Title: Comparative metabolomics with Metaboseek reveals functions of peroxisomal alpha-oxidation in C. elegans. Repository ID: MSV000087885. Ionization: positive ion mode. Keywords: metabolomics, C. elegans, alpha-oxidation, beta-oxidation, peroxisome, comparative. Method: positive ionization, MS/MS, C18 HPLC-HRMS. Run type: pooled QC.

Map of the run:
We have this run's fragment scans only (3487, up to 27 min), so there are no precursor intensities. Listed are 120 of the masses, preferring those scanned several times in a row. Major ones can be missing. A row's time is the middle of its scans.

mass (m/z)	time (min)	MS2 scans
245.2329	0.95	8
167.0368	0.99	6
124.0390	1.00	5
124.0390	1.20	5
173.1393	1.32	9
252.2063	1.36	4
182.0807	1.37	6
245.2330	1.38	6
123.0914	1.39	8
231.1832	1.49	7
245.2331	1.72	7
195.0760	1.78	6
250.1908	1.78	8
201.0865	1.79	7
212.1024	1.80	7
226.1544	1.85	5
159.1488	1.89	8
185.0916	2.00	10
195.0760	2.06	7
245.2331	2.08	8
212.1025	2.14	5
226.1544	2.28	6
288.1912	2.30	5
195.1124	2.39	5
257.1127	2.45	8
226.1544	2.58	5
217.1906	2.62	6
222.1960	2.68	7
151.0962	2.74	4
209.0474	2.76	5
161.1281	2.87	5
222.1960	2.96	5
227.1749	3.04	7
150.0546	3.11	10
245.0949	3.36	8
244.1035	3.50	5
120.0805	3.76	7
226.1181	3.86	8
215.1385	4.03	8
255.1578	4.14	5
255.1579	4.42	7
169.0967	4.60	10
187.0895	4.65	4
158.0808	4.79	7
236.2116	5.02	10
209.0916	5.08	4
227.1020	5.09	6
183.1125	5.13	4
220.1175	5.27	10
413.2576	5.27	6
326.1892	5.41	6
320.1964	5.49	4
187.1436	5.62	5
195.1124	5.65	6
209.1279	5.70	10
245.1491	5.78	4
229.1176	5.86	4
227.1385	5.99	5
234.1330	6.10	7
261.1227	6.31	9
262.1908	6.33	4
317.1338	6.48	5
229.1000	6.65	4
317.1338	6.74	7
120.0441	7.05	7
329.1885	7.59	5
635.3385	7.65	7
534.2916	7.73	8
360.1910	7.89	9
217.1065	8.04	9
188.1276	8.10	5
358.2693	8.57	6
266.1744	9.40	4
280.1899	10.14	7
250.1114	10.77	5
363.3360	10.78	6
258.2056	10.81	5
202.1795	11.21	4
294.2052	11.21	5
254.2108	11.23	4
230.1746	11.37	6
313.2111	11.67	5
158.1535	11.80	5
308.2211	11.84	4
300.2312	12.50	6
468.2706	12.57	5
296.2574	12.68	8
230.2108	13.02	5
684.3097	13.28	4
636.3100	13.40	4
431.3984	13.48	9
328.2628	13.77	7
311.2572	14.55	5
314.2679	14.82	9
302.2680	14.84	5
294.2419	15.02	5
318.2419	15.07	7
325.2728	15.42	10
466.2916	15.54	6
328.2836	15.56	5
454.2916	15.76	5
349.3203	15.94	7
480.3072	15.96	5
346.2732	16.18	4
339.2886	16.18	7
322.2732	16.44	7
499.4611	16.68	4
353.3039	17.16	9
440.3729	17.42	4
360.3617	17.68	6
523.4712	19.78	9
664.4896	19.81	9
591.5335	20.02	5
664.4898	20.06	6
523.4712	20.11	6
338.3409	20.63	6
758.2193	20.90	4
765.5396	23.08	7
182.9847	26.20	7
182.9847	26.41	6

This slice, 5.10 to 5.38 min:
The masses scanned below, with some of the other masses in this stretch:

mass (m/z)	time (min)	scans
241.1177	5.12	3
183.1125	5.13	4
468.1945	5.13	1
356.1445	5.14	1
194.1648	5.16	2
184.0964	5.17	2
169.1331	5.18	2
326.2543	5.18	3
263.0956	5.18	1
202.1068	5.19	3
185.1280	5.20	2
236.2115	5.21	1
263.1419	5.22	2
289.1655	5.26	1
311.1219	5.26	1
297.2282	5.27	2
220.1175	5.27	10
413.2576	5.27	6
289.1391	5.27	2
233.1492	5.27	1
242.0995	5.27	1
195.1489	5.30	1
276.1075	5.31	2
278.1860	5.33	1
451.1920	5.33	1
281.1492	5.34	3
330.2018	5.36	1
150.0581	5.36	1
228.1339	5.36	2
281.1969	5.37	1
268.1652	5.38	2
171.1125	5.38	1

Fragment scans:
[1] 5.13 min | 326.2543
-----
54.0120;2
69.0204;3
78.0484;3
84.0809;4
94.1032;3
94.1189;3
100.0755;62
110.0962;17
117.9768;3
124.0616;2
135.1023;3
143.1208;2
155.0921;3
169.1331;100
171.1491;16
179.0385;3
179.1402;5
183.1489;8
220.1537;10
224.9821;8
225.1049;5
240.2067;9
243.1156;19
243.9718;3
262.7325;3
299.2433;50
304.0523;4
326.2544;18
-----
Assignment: Mass differences fit HCN to 299.2433. Small ions: 171.1491 C9H19N2O+, 169.1331 C9H17N2O+, 110.0962 C7H12N+, 100.0755 C5H10NO+. Ranked ion formulas (unconfirmed): C16H32N5O2+, score 0.36. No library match.

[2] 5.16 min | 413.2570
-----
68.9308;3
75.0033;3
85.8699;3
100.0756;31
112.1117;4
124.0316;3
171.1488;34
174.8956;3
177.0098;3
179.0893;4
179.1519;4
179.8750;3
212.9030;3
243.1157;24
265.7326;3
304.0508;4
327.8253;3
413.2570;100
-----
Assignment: Small ions: 171.1488 C9H19N2O+, 112.1117 C7H14N+, 100.0756 C5H10NO+. Ranked ion formulas (unconfirmed): C28H33N2O+, score 0.09. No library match.

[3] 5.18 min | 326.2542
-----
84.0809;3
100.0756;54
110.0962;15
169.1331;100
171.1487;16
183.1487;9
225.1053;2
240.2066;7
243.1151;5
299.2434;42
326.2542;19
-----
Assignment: Mass differences fit HCN to 299.2434. Ranked ion formulas (unconfirmed): C16H32N5O2+, score 0.66. Top candidate: [M+H]+ of C16H31N5O2. Assuming C16H32N5O2+: fragment formulas: 299.2434 C15H31N4O2+, 240.2066 C13H26N3O+, 183.1487 C10H19N2O+, 171.1487 C9H19N2O+, 169.1331 C9H17N2O+, 110.0962 C7H12N+, 100.0756 C5H10NO+. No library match.

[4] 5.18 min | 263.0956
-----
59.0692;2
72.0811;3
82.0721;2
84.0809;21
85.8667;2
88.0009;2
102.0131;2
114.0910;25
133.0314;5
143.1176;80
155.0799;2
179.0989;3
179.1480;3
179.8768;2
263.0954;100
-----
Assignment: Ranked ion formulas (unconfirmed): C12H15N4OS+, score 0.93. Assuming C12H15N4OS+: fragment formulas: 114.0910 C6H12NO+, 84.0809 C5H10N+. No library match.

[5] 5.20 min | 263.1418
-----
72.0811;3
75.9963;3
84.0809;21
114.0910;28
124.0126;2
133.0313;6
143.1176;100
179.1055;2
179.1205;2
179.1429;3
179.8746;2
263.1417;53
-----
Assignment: Ranked ion formulas (unconfirmed): C11H23N2O3S+, score 0.79. Top candidate: [M+H]+ of C11H22N2O3S. Assuming C11H23N2O3S+: peaks explained: 143.1176 C7H15N2O+, 133.0313 C5H9O2S+, 114.0910 C6H12NO+, 84.0809 C5H10N+. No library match.

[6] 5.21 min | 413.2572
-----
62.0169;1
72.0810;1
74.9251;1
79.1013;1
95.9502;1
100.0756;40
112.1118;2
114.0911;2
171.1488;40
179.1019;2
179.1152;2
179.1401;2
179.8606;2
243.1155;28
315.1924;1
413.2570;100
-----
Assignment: Small ions: 171.1488 C9H19N2O+, 100.0756 C5H10NO+. Ranked ion formulas (unconfirmed): C20H37N4O3S+, score 0.17. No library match.

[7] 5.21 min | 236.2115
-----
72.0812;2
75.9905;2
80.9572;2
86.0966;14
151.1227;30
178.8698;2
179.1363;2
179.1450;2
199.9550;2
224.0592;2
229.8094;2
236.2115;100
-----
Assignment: The ion is C14H26N3+. A better scan would help confirm this.
Peak assignments:
  236.2115 = precursor
  151.1227 = C9H15N2+ (loss of C5H11N)
  86.0966 = C5H12N+
  72.0812 = C4H10N+

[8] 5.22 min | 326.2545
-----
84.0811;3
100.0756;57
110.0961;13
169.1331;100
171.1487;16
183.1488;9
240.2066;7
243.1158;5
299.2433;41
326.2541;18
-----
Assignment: Mass differences fit HCN to 299.2433. Ranked ion formulas (unconfirmed): C16H32N5O2+, score 0.66. Top candidate: [M+H]+ of C16H31N5O2. Assuming C16H32N5O2+: fragments: 299.2433 C15H31N4O2+, 240.2066 C13H26N3O+, 183.1488 C10H19N2O+, 171.1487 C9H19N2O+, 169.1331 C9H17N2O+, 110.0961 C7H12N+, 100.0756 C5H10NO+. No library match.

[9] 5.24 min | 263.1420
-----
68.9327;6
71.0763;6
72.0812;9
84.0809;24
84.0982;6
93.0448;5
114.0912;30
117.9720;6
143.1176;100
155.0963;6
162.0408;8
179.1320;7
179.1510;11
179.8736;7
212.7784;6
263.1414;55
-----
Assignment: Small ions: 143.1176 C7H15N2O+, 114.0912 C6H12NO+, 84.0809 C5H10N+. Often a marker: 84.0809 (lysine or pipecolate immonium); isomers are possible. Ranked ion formulas (unconfirmed): C11H23N2O3S+, score 0.28. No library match.

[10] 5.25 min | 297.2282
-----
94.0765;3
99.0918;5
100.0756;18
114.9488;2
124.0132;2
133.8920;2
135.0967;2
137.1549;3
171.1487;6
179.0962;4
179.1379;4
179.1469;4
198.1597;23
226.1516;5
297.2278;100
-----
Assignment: Small ions: 171.1487 C9H19N2O+, 100.0756 C5H10NO+, 99.0918 C5H11N2+. Formula: undetermined. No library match.

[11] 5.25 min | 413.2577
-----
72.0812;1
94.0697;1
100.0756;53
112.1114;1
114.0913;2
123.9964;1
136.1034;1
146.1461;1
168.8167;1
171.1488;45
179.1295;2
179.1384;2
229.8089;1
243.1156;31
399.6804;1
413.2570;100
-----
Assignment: Ranked ion formulas (unconfirmed): C28H33N2O+, score 0.87. Top candidate: [M+H]+ of C28H32N2O. Assuming C28H33N2O+: fragment formulas: 243.1156 C19H15+, 171.1488 C9H19N2O+, 114.0913 C6H12NO+, 100.0756 C5H10NO+. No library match.

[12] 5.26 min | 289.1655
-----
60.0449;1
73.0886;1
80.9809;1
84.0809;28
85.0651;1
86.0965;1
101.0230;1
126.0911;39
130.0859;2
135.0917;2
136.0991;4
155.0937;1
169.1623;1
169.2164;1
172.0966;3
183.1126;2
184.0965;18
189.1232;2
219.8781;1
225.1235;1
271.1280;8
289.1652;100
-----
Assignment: Small ions: 130.0859 C6H12NO2+, 126.0911 C7H12NO+, 84.0809 C5H10N+. Often a marker: 84.0809 (lysine or pipecolate immonium); isomers are possible. Formula: undetermined. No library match.

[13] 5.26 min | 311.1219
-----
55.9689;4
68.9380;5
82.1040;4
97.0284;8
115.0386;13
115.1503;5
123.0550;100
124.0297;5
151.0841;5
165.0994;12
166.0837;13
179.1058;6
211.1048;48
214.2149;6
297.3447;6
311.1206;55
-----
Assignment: Small ions: 123.0550 C6H7N2O+, 115.0386 C5H7O3+, 97.0284 C5H5O2+. Formula: undetermined. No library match.

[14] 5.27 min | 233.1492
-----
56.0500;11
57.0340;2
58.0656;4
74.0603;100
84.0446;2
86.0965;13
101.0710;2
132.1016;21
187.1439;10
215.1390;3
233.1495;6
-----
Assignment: C10H21N2O4+; most likely C10H20N2O4 as [M+H]+. No structure assigned.
Peak assignments:
  233.1495 = precursor
  187.1439 = C9H19N2O2+ (loss of CH2O2)
  132.1016 = C6H14NO2+
  86.0965 = C5H12N+
  74.0603 = C3H8NO+
  56.0500 = C3H6N+

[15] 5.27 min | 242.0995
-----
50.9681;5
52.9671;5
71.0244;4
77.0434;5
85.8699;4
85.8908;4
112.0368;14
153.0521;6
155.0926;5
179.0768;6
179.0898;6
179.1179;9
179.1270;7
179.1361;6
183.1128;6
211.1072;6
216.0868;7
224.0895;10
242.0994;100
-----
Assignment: [M+Na]+ of C9H17NO5; a weak lead is pantothenic acid, CC(C)(CO)C(O)C(=O)NCCC(=O)O or something close to it.

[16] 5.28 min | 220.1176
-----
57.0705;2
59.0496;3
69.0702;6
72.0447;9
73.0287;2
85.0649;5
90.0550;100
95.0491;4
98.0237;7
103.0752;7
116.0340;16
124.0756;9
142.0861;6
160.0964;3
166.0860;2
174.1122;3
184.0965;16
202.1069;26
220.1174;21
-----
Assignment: Elutes with scan 15, and the two masses fit one molecule, C9H17NO5, as [M+Na]+ there and [M+H]+ here. Level 2: pantothenic acid | C9H17NO5 | [M+H]+ | CC(C)(CO)C(O)C(=O)NCCC(=O)O Stereochemistry is not determined.
Peak assignments:
  220.1174 = precursor
  202.1069 = C9H16NO4+ (loss of H2O)
  184.0965 = C9H14NO3+ (loss of 2 H2O)
  174.1122 = C8H16NO3+ (loss of CH2O2)
  166.0860 = C9H12NO2+ (loss of 3 H2O)
  160.0964 = C7H14NO3+ (piece *CNC(=O)C(O)C(C)(C)CO)
  142.0861 = C7H12NO2+ (loss of C2H6O3)
  124.0756 = C7H10NO+
  116.0340 = C4H6NO3+ (piece *C(=O)NCCC(=O)O)
  103.0752 = C5H11O2+ (piece *C(O)C(C)(C)CO)
  98.0237 = C4H4NO2+
  95.0491 = C6H7O+
  90.0550 = C3H8NO2+
  85.0649 = C5H9O+
  73.0287 = C3H5O2+
  72.0447 = C3H6NO+
  69.0702 = C5H9+
  59.0496 = C3H7O+
  57.0705 = C4H9+

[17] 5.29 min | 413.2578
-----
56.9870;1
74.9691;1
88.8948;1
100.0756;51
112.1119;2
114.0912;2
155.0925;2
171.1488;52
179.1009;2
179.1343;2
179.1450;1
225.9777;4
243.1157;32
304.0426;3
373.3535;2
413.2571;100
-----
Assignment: Formula C28H32N2O ([M+H]+), rings plus double bonds: 14. No structure assigned.
Peak assignments:
  413.2571 = precursor
  243.1157 = C19H15+
  171.1488 = C9H19N2O+
  100.0756 = C5H10NO+

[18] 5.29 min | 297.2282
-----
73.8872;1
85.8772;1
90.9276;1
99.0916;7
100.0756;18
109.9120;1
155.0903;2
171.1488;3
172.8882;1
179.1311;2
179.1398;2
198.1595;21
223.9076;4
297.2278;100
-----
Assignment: Small ions: 171.1488 C9H19N2O+, 100.0756 C5H10NO+, 99.0916 C5H11N2+. Ranked ion formulas (unconfirmed): C15H29N4O2+, score 0.20. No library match.

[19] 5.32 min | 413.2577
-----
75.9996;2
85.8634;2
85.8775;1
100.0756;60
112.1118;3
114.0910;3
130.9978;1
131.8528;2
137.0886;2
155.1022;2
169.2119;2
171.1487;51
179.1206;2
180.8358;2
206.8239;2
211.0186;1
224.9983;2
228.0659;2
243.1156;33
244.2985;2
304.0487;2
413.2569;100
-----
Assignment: Ranked ion formulas (unconfirmed): C28H33N2O+, score 0.57. Top candidate: [M+H]+ of C28H32N2O. Assuming C28H33N2O+: assigned product ions: 243.1156 C19H15+, 171.1487 C9H19N2O+, 114.0910 C6H12NO+, 112.1118 C7H14N+, 100.0756 C5H10NO+. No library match.

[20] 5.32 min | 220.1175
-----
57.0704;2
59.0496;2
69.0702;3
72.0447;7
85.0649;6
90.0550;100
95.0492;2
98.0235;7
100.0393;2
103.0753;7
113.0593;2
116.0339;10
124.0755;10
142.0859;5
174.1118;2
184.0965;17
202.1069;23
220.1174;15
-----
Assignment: Appears at about the same time as scan 15, and together they fit one molecule, C9H17NO5, as [M+Na]+ there and [M+H]+ here. [M+H]+, C9H17NO5, CC(C)(CO)C(O)C(=O)NCCC(=O)O, pantothenic acid [level 2] Stereochemistry is not determined. Belongs to Organooxygen compounds.
Peak assignments:
  220.1174 = precursor
  202.1069 = C9H16NO4+ (loss of H2O)
  184.0965 = C9H14NO3+ (loss of 2 H2O)
  174.1118 = C8H16NO3+ (loss of CH2O2)
  142.0859 = C7H12NO2+ (loss of C2H6O3)
  124.0755 = C7H10NO+
  116.0339 = C4H6NO3+ (piece *C(=O)NCCC(=O)O)
  113.0593 = C6H9O2+
  103.0753 = C5H11O2+ (piece *C(O)C(C)(C)CO)
  100.0393 = C4H6NO2+
  98.0235 = C4H4NO2+
  95.0492 = C6H7O+
  90.0550 = C3H8NO2+
  85.0649 = C5H9O+
  72.0447 = C3H6NO+
  69.0702 = C5H9+
  59.0496 = C3H7O+
  57.0704 = C4H9+

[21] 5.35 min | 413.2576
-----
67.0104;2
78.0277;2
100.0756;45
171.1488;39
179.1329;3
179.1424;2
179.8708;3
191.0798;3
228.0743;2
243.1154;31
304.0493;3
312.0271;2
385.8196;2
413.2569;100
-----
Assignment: Small ions: 171.1488 C9H19N2O+, 100.0756 C5H10NO+. Formula: undetermined. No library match.

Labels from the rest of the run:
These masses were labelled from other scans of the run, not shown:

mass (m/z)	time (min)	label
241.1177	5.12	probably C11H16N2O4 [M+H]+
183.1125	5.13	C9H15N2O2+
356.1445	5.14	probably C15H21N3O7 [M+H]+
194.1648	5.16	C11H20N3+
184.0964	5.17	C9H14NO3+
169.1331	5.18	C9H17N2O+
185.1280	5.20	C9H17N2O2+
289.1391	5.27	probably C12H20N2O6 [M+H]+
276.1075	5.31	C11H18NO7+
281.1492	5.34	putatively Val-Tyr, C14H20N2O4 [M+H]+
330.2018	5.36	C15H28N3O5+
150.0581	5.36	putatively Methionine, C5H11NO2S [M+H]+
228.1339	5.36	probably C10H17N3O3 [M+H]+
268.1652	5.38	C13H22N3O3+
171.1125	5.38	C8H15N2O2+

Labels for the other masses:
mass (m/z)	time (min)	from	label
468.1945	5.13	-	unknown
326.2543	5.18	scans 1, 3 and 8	unknown
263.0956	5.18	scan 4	unknown
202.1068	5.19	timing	probably [M+H-H2O]+ of the molecule that gives 220.1175 (putatively pantothenic acid)
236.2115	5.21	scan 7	probably C14H26N3+
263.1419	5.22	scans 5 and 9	unknown
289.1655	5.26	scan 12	unknown
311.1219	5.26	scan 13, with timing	probably [M+Na]+ of the molecule that gives 289.1391 (C12H20N2O6)
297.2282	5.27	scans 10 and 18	unknown
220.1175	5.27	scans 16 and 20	putatively pantothenic acid, C9H17NO5 [M+H]+
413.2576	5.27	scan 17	probably C28H32N2O [M+H]+
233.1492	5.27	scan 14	probably C10H20N2O4 [M+H]+
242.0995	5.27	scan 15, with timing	probably [M+Na]+ of the molecule that gives 220.1175 (putatively pantothenic acid)
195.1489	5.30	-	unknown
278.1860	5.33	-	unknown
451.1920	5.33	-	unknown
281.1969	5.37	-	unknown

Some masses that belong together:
- At 5.27 min, 3 masses probably come from one molecule, putatively pantothenic acid (C9H17NO5): 220.1175 [M+H]+, 242.0995 [M+Na]+ and 202.1068 [M+H-H2O]+.
- At 5.27 min, 2 masses probably come from one molecule, C12H20N2O6: 289.1391 [M+H]+ and 311.1219 [M+Na]+.